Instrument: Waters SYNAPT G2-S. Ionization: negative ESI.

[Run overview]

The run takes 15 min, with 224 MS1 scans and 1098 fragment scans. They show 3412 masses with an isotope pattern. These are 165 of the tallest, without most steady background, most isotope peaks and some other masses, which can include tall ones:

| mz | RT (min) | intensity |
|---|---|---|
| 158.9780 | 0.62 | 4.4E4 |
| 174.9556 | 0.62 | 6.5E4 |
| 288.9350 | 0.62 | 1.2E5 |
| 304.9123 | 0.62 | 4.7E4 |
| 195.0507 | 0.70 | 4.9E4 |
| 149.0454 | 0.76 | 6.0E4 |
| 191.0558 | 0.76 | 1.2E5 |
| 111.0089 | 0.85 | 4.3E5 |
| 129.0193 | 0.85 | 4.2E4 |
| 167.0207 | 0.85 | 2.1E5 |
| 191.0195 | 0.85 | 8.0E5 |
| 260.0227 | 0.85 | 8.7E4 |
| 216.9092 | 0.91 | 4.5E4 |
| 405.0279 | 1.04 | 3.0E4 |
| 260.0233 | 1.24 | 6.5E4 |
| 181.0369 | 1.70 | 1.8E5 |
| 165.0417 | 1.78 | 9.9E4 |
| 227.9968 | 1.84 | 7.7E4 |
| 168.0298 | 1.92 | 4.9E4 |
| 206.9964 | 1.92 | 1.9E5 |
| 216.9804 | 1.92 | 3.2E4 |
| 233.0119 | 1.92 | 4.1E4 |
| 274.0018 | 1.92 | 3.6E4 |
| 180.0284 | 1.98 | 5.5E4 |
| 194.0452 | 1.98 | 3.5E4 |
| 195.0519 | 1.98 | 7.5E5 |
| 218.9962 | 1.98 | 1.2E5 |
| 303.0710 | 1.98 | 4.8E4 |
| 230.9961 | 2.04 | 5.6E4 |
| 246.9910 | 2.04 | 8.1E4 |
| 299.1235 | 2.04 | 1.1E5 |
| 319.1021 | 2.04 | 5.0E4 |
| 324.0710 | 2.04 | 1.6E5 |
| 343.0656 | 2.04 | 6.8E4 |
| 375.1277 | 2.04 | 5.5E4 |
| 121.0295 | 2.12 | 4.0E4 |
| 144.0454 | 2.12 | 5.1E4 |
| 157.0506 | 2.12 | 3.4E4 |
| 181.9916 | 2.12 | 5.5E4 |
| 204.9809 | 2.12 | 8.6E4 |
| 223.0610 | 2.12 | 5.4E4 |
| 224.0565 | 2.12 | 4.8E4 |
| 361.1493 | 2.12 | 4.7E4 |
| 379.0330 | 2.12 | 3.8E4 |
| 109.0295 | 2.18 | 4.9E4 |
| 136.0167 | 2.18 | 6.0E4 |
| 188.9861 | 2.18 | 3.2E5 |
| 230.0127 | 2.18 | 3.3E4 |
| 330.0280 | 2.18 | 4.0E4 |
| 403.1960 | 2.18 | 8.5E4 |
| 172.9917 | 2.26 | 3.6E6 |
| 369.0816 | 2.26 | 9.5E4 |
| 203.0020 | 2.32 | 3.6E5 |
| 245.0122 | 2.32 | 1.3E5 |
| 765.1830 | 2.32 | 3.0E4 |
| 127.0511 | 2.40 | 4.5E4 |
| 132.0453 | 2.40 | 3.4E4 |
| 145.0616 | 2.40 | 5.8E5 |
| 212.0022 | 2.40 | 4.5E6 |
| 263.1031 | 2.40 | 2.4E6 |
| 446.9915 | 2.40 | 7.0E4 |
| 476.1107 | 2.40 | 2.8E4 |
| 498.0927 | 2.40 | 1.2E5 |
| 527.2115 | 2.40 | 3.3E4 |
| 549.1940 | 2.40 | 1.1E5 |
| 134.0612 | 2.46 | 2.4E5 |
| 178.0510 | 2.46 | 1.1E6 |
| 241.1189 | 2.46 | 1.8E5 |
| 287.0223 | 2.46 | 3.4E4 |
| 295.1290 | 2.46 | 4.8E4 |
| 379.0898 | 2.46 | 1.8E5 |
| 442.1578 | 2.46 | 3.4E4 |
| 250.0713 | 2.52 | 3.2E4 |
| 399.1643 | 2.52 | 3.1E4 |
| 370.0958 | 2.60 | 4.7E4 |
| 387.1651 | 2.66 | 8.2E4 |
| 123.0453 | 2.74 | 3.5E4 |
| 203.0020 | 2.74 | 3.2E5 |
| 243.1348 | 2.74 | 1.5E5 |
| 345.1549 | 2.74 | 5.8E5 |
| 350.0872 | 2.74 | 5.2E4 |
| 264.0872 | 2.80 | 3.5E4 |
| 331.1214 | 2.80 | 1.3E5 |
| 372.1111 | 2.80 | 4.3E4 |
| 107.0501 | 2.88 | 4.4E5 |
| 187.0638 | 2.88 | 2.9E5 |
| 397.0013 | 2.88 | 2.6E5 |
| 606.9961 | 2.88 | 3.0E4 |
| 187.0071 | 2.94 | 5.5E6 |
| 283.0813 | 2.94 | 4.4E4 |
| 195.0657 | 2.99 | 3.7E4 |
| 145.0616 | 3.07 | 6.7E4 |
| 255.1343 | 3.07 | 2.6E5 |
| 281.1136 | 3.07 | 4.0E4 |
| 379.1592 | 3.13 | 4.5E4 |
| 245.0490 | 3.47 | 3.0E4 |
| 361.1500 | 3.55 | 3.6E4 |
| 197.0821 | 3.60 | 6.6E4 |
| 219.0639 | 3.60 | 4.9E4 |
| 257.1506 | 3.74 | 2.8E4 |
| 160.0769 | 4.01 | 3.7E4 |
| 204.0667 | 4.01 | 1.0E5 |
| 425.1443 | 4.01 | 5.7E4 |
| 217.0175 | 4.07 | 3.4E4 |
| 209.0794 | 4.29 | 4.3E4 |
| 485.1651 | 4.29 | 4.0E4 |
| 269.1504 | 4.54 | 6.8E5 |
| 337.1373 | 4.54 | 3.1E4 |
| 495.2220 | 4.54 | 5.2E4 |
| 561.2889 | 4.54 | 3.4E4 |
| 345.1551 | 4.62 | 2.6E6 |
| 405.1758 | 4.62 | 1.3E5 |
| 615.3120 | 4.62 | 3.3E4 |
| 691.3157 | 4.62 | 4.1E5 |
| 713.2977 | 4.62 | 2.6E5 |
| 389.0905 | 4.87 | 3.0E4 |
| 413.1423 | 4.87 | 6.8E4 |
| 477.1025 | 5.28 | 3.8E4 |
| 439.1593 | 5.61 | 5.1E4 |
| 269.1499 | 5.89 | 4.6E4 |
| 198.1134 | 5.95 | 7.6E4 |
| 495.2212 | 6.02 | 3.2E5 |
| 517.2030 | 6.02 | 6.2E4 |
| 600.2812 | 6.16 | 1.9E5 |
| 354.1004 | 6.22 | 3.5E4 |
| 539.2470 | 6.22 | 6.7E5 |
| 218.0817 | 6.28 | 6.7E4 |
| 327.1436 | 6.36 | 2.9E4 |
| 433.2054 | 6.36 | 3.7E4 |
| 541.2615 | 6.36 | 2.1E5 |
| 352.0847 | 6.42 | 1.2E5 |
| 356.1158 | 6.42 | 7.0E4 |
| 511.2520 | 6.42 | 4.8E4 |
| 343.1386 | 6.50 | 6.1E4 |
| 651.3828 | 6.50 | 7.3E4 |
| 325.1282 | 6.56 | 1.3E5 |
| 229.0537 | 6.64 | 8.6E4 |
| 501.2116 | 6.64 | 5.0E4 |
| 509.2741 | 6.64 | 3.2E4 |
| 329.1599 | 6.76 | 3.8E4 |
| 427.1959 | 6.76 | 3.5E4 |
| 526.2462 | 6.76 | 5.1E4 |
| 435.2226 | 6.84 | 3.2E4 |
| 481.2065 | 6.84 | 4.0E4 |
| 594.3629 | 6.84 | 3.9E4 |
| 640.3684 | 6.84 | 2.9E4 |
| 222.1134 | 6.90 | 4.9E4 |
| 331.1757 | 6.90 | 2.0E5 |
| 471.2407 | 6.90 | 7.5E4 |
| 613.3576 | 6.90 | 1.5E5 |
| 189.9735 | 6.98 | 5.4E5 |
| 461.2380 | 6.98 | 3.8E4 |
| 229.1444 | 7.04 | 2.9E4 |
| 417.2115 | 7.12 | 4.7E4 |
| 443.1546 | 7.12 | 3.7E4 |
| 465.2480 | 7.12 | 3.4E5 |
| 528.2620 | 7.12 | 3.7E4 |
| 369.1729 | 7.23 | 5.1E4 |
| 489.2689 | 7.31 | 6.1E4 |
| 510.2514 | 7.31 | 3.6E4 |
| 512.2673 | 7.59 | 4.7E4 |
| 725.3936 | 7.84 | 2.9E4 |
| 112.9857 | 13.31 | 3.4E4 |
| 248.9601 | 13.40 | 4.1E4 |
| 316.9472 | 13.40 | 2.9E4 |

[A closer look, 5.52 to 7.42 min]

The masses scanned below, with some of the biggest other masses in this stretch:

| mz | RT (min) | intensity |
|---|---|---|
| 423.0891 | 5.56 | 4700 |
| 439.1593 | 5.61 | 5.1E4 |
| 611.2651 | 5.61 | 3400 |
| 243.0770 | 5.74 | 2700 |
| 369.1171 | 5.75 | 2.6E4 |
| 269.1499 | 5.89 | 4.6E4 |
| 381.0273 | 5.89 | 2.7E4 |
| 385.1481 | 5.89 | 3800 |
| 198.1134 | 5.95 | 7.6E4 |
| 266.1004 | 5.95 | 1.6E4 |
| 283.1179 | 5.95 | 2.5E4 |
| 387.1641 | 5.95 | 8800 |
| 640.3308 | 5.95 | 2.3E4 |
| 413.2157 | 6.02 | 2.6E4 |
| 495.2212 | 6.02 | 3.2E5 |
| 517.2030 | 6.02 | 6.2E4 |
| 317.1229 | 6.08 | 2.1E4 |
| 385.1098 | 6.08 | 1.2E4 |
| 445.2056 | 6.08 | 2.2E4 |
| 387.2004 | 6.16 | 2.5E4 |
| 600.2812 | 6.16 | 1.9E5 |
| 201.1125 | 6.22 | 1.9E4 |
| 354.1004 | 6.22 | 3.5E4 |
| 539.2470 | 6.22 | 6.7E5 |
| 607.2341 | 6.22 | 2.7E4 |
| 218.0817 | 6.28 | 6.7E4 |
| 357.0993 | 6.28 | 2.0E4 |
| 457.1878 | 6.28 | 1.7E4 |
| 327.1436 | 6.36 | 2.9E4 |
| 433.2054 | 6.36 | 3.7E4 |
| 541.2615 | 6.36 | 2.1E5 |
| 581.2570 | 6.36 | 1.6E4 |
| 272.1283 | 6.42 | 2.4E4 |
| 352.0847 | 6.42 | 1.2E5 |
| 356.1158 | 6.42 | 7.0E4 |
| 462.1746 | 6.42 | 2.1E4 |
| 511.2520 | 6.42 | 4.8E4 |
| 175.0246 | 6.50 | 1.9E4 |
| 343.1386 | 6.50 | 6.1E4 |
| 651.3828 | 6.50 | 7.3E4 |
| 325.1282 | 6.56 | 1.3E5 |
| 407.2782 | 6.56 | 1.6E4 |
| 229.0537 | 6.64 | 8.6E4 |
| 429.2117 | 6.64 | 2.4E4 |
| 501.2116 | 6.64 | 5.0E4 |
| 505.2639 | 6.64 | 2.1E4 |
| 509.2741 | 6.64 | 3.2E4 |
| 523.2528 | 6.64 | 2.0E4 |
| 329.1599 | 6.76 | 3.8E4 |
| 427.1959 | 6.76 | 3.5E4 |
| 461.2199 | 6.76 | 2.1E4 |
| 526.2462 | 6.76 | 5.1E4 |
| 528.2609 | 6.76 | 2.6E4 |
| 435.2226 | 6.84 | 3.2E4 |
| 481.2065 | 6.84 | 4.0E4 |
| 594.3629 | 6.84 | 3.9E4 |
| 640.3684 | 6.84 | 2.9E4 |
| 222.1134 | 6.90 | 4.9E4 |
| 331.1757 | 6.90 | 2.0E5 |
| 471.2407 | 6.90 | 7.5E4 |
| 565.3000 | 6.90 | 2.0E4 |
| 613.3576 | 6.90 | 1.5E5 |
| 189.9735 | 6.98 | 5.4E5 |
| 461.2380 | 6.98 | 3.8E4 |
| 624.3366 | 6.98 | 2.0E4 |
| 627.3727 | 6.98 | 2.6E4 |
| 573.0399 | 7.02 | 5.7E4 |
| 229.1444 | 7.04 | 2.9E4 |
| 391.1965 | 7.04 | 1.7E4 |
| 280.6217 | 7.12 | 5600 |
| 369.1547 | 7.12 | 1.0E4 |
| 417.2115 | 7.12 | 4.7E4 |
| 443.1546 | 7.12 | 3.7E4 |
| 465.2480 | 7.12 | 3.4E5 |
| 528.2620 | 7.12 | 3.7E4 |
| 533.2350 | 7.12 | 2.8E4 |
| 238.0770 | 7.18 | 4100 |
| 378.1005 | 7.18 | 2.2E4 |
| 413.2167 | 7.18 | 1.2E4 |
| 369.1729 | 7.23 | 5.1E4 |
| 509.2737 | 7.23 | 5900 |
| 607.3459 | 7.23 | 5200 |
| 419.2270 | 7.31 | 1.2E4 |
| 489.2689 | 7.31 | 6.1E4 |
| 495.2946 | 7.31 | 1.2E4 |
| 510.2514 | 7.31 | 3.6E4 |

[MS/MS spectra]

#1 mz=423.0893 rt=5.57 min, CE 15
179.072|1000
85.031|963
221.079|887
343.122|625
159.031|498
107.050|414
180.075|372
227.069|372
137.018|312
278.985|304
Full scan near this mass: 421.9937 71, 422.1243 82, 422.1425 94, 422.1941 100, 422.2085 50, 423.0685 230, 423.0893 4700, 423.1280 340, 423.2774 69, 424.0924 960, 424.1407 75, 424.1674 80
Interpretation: Ion formula probably C17H20NaO11-. Another ion of the same compound would help confirm this. Some main peaks are unassigned, so the spectrum may be mixed.

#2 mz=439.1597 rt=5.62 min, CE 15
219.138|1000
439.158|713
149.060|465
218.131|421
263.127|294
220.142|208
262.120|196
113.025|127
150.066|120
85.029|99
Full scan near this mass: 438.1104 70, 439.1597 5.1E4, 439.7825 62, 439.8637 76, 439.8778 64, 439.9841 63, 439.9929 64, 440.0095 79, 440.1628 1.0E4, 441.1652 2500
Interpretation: C21H27O10-; most likely C21H28O10 as [M-H]-. No structure assigned. (p = 0.97).
Ranked candidates for C21H28O10 [M-H]-:
gamma-CEHC glucuronide, Cc1c(OC2OC(C(=O)O)C(O)C(O)C2O)cc2c(c1C)OC(C)(CCC(=O)O)CC2 0.44
not listed 0.56
Fragment ions:
439.158 precursor
263.127 C15H19O4-
219.138 C14H19O2-
149.060 C9H9O2-
113.025 C5H5O3-
85.029 C4H5O2-

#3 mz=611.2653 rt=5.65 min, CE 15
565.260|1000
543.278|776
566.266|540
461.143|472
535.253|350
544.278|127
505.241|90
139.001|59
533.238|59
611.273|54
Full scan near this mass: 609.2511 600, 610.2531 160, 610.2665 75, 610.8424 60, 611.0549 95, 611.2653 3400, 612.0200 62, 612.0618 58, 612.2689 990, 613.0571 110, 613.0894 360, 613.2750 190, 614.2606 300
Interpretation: Tentative formulas, best first: C38H35N4O4-, score 0.20. Losses from the precursor: CH2O2 to 565.260.

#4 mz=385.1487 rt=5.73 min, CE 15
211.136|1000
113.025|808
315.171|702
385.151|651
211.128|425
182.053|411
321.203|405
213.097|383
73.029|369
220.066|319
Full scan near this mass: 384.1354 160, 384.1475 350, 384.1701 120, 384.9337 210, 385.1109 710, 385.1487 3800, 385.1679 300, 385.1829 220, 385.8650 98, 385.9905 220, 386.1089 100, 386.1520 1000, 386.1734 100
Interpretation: Unassigned.

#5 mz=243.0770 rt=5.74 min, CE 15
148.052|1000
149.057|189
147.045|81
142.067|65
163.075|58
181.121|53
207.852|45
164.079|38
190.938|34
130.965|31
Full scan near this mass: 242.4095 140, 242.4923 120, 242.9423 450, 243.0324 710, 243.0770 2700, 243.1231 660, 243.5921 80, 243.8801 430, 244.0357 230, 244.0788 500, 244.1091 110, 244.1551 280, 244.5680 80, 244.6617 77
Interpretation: C13H11N2O3-; most likely C13H12N2O3 as [M-H]-. No structure assigned. This scan alone may not settle the call. (p = 0.90) The spectrum may be mixed.
Ranked candidates for C13H12N2O3 [M-H]-:
Indolyl-3-acryloylglycine, O=C(O)CNC(=O)C=Cc1c[nH]c2ccccc12 0.27
2-[3-(1H-indol-2-yl)prop-2-enoylamino]acetic acid, O=C(O)CNC(=O)C=Cc1cc2ccccc2[nH]1 0.25
not listed 0.48
Fragment ions:
147.045 C9H7O2- (C4H4N2O lost)
142.067 C10H8N-

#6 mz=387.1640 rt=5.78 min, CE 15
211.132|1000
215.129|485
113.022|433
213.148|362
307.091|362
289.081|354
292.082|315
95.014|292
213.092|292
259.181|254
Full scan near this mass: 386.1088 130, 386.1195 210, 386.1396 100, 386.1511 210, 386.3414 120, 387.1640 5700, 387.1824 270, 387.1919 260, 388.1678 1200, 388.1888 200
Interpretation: Ion formula probably C18H27O9-. This scan alone may not settle the call. Some main peaks are unassigned, so the spectrum may be mixed.

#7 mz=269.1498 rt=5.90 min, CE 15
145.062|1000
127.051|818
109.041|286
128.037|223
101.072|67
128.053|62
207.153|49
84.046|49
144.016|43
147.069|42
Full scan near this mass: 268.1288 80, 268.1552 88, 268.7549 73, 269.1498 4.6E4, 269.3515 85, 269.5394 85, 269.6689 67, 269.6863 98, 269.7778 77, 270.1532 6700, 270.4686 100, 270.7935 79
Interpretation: C13H21N2O4-; most likely C13H22N2O4 as [M-H]-. No structure assigned. (p = 0.94). Class: Carboxylic acids and derivatives.
Fragment ions:
145.062 C5H9N2O3-
128.037 C5H6NO3-
127.051 C5H7N2O2-
109.041 C5H5N2O-
101.072 C4H9N2O-
84.046 C4H6NO-

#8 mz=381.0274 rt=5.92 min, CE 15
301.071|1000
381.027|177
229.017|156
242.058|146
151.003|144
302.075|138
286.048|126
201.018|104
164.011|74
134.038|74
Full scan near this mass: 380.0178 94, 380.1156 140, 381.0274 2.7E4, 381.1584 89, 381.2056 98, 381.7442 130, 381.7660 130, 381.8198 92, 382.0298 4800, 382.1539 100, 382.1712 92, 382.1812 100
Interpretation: C16H13O9S-; most likely C16H14O9S as [M-H]-. No structure assigned. (p = 1.00).
Ranked candidates for C16H14O9S [M-H]-:
hesperetin 3'-O-sulfate, COc1ccc(C2CC(=O)c3c(O)cc(O)cc3O2)cc1OS(=O)(=O)O 0.11
COc1cc(C2CC(=O)c3c(O)cc(O)cc3O2)ccc1OS(=O)(=O)O (in silico) 0.03
not listed 0.86
Fragment ions:
381.027 precursor
301.071 C16H13O6- (SO3 lost)
229.017 C9H9O5S-

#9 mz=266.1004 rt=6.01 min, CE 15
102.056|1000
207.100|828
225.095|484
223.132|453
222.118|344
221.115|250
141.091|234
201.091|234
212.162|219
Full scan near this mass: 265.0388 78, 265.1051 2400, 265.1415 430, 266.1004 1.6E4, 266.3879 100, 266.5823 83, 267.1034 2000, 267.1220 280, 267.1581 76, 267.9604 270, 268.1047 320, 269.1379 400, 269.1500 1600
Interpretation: Ion formula probably C11H17NNaO5-. Another ion of the same compound would help confirm this. (p = 0.73).
Fragment ions:
207.100 C10H16NaO3- (CHNO2 lost)
102.056 C4H8NO2-

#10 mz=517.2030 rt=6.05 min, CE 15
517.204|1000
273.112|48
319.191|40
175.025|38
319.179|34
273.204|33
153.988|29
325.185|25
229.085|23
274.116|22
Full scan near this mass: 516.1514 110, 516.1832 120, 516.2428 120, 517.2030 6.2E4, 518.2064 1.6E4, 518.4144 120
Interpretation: Ion formula probably C25H34NaO10-. Another ion of the same compound would help confirm this. (p = 0.62).
Fragment ions:
517.204 precursor
325.185 C14H29O8-
319.179 C15H27O7-
175.025 C6H7O6-

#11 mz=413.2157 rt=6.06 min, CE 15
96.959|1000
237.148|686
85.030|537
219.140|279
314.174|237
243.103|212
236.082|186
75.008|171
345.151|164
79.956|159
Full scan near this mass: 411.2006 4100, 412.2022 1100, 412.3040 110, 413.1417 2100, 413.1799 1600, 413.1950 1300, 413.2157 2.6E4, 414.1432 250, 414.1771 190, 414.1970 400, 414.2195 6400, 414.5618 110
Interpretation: No annotation.

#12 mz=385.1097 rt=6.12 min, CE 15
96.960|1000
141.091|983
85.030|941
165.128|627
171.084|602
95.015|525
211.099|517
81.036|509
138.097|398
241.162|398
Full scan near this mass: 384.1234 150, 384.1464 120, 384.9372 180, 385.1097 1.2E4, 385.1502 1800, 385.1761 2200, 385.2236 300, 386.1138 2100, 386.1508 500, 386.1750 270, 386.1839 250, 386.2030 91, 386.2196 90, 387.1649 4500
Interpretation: Ion formula probably C15H22NaO10-. Another ion of the same compound would help confirm this.

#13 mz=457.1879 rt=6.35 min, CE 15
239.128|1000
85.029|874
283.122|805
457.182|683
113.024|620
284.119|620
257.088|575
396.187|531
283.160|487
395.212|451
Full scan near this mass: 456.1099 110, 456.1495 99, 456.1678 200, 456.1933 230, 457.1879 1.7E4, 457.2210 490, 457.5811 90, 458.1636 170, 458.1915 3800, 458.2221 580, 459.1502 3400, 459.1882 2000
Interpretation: No annotation.

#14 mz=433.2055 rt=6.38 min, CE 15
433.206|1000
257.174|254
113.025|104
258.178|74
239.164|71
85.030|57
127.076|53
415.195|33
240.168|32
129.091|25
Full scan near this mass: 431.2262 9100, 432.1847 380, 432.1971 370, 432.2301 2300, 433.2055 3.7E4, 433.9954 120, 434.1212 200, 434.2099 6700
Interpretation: C20H33O10-; most likely C20H34O10 as [M-H]-. No structure assigned. (p = 0.91).
Fragment ions:
433.206 precursor
415.195 C20H31O9- (H2O lost)
257.174 C14H25O4-
239.164 C14H23O3-
129.091 C7H13O2-
127.076 C7H11O2-
113.025 C5H5O3-
85.030 C4H5O2-

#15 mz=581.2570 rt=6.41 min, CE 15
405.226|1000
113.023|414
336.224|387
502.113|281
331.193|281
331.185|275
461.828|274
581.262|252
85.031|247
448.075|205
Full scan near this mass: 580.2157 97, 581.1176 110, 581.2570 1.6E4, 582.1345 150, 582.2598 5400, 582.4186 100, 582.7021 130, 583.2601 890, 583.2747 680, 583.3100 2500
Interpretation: Losses from the precursor: C6H8O6 to 405.226.

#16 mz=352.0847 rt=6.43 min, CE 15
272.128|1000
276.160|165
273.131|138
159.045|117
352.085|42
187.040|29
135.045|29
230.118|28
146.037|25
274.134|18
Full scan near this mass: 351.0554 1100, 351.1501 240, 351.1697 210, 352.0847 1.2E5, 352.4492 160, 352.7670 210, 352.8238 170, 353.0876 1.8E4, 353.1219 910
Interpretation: C16H18NO6S-; most likely C16H19NO6S as [M-H]-. No structure assigned. (p = 0.95).
Fragment ions:
352.085 precursor
272.128 C16H18NO3- (SO3 lost)
159.045 C10H7O2-

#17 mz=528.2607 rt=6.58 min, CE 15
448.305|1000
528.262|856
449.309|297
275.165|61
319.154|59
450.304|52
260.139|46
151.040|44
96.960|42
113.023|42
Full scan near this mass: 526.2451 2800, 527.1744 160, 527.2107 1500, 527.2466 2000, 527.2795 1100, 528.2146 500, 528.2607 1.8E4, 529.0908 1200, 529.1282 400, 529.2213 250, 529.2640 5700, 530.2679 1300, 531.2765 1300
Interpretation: C26H42NO8S-; most likely C26H43NO8S as [M-H]-. No structure assigned. (p = 0.95). Class: Steroids and steroid derivatives.
Ranked candidates for C26H43NO8S [M-H]-:
CC(CCC(=O)NCC(=O)O)C1CCC2C3C(O)CC4CC(OS(=O)(=O)O)CCC4(C)C3CCC12C 0.16
not listed 0.84
Fragment ions:
528.262 precursor
448.305 C26H42NO5- (SO3 lost)
319.154 C18H23O5-
275.165 C17H23O3-
151.040 C8H7O3-
113.023 C5H5O3-
96.960 HO4S-

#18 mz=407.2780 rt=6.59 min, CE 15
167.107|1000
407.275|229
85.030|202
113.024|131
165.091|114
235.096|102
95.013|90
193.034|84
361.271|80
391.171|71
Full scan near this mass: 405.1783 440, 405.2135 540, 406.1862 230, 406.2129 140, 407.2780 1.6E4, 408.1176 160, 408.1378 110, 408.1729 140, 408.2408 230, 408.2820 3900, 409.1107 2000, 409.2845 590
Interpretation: Ion formula probably C24H39O5-. (p = 0.60).
Fragment ions:
235.096 C13H15O4-
167.107 C10H15O2-
165.091 C10H13O2-
113.024 C5H5O3-
95.013 C5H3O2-
85.030 C4H5O2-

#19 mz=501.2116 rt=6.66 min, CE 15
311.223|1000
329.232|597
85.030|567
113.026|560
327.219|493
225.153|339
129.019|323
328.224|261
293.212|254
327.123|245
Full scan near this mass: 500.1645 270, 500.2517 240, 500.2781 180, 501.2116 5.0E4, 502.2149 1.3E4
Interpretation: Ion formula probably C25H34NaO9-. Another ion of the same compound would help confirm this.

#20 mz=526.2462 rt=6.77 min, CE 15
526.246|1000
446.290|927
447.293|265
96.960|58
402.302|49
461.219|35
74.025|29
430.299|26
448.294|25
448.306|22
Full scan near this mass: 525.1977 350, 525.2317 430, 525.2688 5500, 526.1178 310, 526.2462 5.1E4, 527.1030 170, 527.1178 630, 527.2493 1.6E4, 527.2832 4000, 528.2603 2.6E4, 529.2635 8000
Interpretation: Ion formula probably C26H40NO8S-. (p = 0.54).
Fragment ions:
526.246 precursor
446.290 C26H40NO5- (SO3 lost)
402.302 C25H40NO3-
96.960 HO4S-

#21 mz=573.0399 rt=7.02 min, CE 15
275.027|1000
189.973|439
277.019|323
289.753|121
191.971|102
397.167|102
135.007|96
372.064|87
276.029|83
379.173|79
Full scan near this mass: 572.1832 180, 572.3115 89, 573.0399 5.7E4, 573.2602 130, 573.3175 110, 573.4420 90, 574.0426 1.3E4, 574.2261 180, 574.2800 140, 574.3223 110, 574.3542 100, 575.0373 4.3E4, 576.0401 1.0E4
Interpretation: Unknown.

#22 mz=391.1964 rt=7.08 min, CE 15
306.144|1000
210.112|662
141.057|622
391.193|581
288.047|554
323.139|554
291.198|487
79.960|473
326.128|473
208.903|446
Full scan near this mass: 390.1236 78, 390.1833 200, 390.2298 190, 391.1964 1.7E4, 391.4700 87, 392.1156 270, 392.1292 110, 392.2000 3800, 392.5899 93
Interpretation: Unknown.

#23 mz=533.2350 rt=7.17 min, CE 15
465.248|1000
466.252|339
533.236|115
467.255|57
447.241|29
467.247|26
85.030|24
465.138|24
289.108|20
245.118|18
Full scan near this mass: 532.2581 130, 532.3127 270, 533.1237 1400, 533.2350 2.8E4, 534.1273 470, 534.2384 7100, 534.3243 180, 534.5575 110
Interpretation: [M-H+HCOONa]- of C25H38O8; a weak lead is Androsterone glucuronide, CC12CCC3C(CCC4CC(OC5OC(C(=O)O)C(O)C(O)C5O)CCC43C)C1CCC2=O or something close to it. (p = 0.52) Class: Steroids and steroid derivatives. Another ion of the same compound would help confirm this.

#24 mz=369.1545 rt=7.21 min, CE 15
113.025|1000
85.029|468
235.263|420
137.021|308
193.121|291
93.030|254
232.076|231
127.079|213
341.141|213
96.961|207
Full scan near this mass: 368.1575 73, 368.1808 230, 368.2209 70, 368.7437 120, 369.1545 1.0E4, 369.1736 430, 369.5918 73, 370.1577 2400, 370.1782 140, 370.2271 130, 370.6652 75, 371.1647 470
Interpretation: Ion formula probably C18H25O8-. Some main peaks are unassigned, so the spectrum may be mixed.

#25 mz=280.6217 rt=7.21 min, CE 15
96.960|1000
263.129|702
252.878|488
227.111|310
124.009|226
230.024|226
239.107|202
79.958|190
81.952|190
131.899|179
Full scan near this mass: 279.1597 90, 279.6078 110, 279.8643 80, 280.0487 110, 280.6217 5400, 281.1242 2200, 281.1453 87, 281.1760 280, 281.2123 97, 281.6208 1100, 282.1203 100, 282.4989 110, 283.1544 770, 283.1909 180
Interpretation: Likely multiply charged ion. Another ion of the same compound would help confirm this. (p = 0.90)

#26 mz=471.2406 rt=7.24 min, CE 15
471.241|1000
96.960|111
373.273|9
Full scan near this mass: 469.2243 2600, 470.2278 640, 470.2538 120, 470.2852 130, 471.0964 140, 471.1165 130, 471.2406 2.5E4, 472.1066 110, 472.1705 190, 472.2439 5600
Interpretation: C24H39O7S-; most likely C24H40O7S as [M-H]-. No structure assigned. This scan alone may not settle the call. (p = 0.92).
Ranked candidates for C24H40O7S [M-H]-:
Ursodeoxycholic acid 3-sulfate, CC(CCC(=O)O)C1CCC2C3C(O)CC4CC(OS(=O)(=O)O)CCC4(C)C3CCC12C 0.04
3-Ketopetromyzonol sulfate, CC(CCCOS(=O)(=O)O)C1CCC2C3C(O)CC4CC(=O)CCC4(C)C3CC(O)C12C 0.04
deoxycholic acid 12-sulfate, CC(CCC(=O)O)C1CCC2C3CCC4CC(O)CCC4(C)C3CC(OS(=O)(=O)O)C12C 0.04
Chenodeoxycholic acid sulfate, CC(CCC(=O)O)C1CCC2C3C(OS(=O)(=O)O)CC4CC(O)CCC4(C)C3CCC12C 0.03
not listed 0.85
Fragment ions:
471.241 precursor
373.273 C24H37O3- (H2O4S lost)
96.960 HO4S-

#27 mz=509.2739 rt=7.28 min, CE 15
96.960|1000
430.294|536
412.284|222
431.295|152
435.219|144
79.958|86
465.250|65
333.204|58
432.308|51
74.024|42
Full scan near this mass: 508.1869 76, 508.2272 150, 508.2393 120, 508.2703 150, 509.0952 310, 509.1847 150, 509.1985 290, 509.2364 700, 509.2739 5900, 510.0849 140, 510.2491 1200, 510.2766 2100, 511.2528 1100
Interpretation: Ion formula probably C27H41O9-. This scan alone may not settle the call. Some main peaks are unassigned, so the spectrum may be mixed.

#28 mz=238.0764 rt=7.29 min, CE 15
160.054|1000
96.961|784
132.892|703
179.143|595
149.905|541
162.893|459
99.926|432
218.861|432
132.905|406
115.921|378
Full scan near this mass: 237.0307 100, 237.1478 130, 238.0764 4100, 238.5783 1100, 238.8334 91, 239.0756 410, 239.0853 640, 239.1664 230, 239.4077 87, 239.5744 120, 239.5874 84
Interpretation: Likely multiply charged ion. Another ion of the same compound would help confirm this. (p = 0.90)

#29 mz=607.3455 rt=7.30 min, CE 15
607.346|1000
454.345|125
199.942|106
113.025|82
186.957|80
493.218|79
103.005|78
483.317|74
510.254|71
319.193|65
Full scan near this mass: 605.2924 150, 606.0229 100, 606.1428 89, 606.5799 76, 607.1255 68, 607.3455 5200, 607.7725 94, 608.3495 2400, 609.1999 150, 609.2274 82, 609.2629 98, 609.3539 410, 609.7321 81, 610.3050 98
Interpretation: Unassigned.

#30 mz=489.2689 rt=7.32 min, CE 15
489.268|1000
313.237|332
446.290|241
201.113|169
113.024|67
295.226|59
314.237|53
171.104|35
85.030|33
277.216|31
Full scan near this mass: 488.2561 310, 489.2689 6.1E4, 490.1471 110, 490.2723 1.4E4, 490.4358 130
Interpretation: C24H41O10-; most likely C24H42O10 as [M-H]-. No structure assigned. (p = 0.92). Class: Fatty Acyls. This scan alone may not settle the call.
Ranked candidates for C24H42O10 [M-H]-:
9-Hydroxy-10-O-glucuronoside-12Z-octadecenoate, CCCCCC=CCC(OC1OC(C(=O)O)C(O)C(O)C1O)C(O)CCCCCCCC(=O)O 0.07
10-Hydroxy-octadec-12Z-enoate-9-glucuronide, CCCCCC=CCC(O)C(CCCCCCCC(=O)O)OC1OC(C(=O)O)C(O)C(O)C1O 0.07
12-Hydroxy-13-O-glucuronoside-octadec-9Z-enoate, CCCCCC(O)C(CC=CCCCCCCCC(=O)O)OC1OC(C(=O)O)C(O)C(O)C1O 0.04
not listed 0.82
Fragment ions:
489.268 precursor
313.237 C18H33O4-
295.226 C18H31O3-
277.216 C18H29O2-
201.113 C10H17O4-
113.024 C5H5O3-
85.030 C4H5O2-

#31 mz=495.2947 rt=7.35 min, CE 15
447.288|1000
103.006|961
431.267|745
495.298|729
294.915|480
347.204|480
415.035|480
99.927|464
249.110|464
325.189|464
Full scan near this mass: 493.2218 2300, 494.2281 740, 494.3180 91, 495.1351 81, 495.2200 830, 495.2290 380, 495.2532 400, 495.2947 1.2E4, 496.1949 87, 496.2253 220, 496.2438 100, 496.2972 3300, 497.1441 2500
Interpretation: Ion formula probably C27H43O8-. This scan alone may not settle the call. Some main peaks are unassigned, so the spectrum may be mixed.

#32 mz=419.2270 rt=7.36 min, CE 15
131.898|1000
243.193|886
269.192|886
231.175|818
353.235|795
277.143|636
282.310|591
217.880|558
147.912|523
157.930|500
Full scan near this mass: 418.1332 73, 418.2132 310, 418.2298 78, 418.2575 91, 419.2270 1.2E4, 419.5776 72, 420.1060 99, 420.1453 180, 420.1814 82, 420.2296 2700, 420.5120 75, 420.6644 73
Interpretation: The ion is C20H35O9-. This scan alone may not settle the call. Some main peaks are unassigned, so the spectrum may be mixed.

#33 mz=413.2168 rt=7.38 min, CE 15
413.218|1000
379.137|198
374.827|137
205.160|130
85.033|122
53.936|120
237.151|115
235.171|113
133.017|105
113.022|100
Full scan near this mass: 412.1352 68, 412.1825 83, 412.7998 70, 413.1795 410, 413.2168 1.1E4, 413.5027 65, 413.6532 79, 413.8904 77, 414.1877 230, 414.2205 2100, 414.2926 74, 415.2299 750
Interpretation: Ion formula probably C21H33O8-. This scan alone may not settle the call.

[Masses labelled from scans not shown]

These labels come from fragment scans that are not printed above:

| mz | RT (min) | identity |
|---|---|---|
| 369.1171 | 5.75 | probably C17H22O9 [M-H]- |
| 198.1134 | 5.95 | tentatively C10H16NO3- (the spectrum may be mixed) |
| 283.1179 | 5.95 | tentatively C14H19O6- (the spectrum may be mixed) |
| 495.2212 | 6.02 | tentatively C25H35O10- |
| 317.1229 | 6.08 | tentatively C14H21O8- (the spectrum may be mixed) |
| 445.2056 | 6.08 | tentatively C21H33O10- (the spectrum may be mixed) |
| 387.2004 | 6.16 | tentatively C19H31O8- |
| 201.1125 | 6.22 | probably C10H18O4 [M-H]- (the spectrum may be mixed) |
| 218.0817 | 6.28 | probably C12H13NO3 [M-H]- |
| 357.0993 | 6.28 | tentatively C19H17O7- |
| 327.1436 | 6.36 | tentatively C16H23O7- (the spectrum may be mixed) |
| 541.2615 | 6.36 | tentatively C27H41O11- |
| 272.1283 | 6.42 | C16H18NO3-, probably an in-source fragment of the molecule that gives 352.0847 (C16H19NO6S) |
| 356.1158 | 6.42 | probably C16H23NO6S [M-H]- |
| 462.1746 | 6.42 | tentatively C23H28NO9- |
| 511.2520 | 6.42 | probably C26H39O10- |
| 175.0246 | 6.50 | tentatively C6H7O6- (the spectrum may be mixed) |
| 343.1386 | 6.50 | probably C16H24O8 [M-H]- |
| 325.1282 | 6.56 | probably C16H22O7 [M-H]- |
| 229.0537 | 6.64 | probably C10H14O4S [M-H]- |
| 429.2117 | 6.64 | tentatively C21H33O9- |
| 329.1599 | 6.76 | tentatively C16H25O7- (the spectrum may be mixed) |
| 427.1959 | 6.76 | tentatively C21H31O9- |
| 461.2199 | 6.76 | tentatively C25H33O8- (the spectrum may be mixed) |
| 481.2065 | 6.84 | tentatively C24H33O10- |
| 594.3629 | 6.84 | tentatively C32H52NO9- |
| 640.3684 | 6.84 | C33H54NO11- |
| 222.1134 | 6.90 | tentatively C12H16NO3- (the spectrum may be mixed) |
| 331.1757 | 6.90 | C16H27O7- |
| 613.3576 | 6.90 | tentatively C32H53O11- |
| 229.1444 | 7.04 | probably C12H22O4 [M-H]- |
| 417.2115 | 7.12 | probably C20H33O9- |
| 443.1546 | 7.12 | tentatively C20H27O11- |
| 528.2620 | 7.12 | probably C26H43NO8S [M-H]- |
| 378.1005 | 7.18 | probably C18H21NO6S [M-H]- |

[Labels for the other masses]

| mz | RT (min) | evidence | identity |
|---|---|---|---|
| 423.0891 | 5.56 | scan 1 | tentatively C17H20NaO11- (the spectrum may be mixed) |
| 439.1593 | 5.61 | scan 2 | probably C21H28O10 [M-H]- |
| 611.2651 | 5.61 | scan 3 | not assigned |
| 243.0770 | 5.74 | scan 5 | probably C13H12N2O3 [M-H]- (the spectrum may be mixed) |
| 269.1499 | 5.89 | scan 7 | probably C13H22N2O4 [M-H]- |
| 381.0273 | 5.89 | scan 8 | probably C16H14O9S [M-H]- |
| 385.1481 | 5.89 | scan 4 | not assigned |
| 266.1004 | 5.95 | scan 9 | tentatively C11H17NNaO5- |
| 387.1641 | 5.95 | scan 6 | tentatively C18H27O9- (the spectrum may be mixed) |
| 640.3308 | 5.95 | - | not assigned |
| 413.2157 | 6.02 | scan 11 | not assigned |
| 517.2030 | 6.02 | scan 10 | tentatively C25H34NaO10- |
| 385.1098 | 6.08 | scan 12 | tentatively C15H22NaO10- |
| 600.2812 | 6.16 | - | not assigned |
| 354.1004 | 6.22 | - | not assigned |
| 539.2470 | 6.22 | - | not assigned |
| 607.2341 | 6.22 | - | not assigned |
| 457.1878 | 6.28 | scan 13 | not assigned |
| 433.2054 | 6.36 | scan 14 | probably C20H34O10 [M-H]- |
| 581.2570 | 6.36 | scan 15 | not assigned |
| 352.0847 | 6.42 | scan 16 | probably C16H19NO6S [M-H]- |
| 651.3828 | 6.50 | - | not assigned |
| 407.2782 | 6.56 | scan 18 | tentatively C24H39O5- |
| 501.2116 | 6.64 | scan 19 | tentatively C25H34NaO9- |
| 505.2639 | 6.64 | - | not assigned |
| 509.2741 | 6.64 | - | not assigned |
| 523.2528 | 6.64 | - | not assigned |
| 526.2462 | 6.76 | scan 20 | tentatively C26H40NO8S- |
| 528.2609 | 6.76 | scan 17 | probably C26H43NO8S [M-H]- |
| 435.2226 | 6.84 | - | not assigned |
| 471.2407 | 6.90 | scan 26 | probably C24H40O7S [M-H]- |
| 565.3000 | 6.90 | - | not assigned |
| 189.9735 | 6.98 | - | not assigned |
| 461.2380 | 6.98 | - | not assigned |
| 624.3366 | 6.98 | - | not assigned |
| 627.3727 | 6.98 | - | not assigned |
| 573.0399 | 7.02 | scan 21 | not assigned |
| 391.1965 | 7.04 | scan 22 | not assigned |
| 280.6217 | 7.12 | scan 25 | probably a multiply charged ion |
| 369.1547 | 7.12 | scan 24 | tentatively C18H25O8- (the spectrum may be mixed) |
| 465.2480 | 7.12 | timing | probably [M-H]- of the molecule that gives 533.2350 (tentatively Androsterone glucuronide or an isomer) |
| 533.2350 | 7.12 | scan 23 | tentatively Androsterone glucuronide or an isomer, C25H38O8 [M-H+HCOONa]- |
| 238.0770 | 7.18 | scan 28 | probably a multiply charged ion |
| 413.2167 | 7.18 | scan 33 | tentatively C21H33O8- |
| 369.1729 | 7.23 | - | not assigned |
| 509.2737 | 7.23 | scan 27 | tentatively C27H41O9- (the spectrum may be mixed) |
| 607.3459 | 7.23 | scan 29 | not assigned |
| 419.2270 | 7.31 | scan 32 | probably C20H35O9- (the spectrum may be mixed) |
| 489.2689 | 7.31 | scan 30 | probably C24H42O10 [M-H]- |
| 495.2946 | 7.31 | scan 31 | tentatively C27H43O8- (the spectrum may be mixed) |
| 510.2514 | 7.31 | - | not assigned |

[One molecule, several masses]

- At 6.42 min, 2 masses probably come from one molecule, C16H19NO6S: 352.0847 [M-H]- and 272.1283 fragment.
- At 7.12 min, 2 masses probably come from one molecule, tentatively Androsterone glucuronide or an isomer (C25H38O8): 533.2350 [M-H+HCOONa]- and 465.2480 [M-H]-.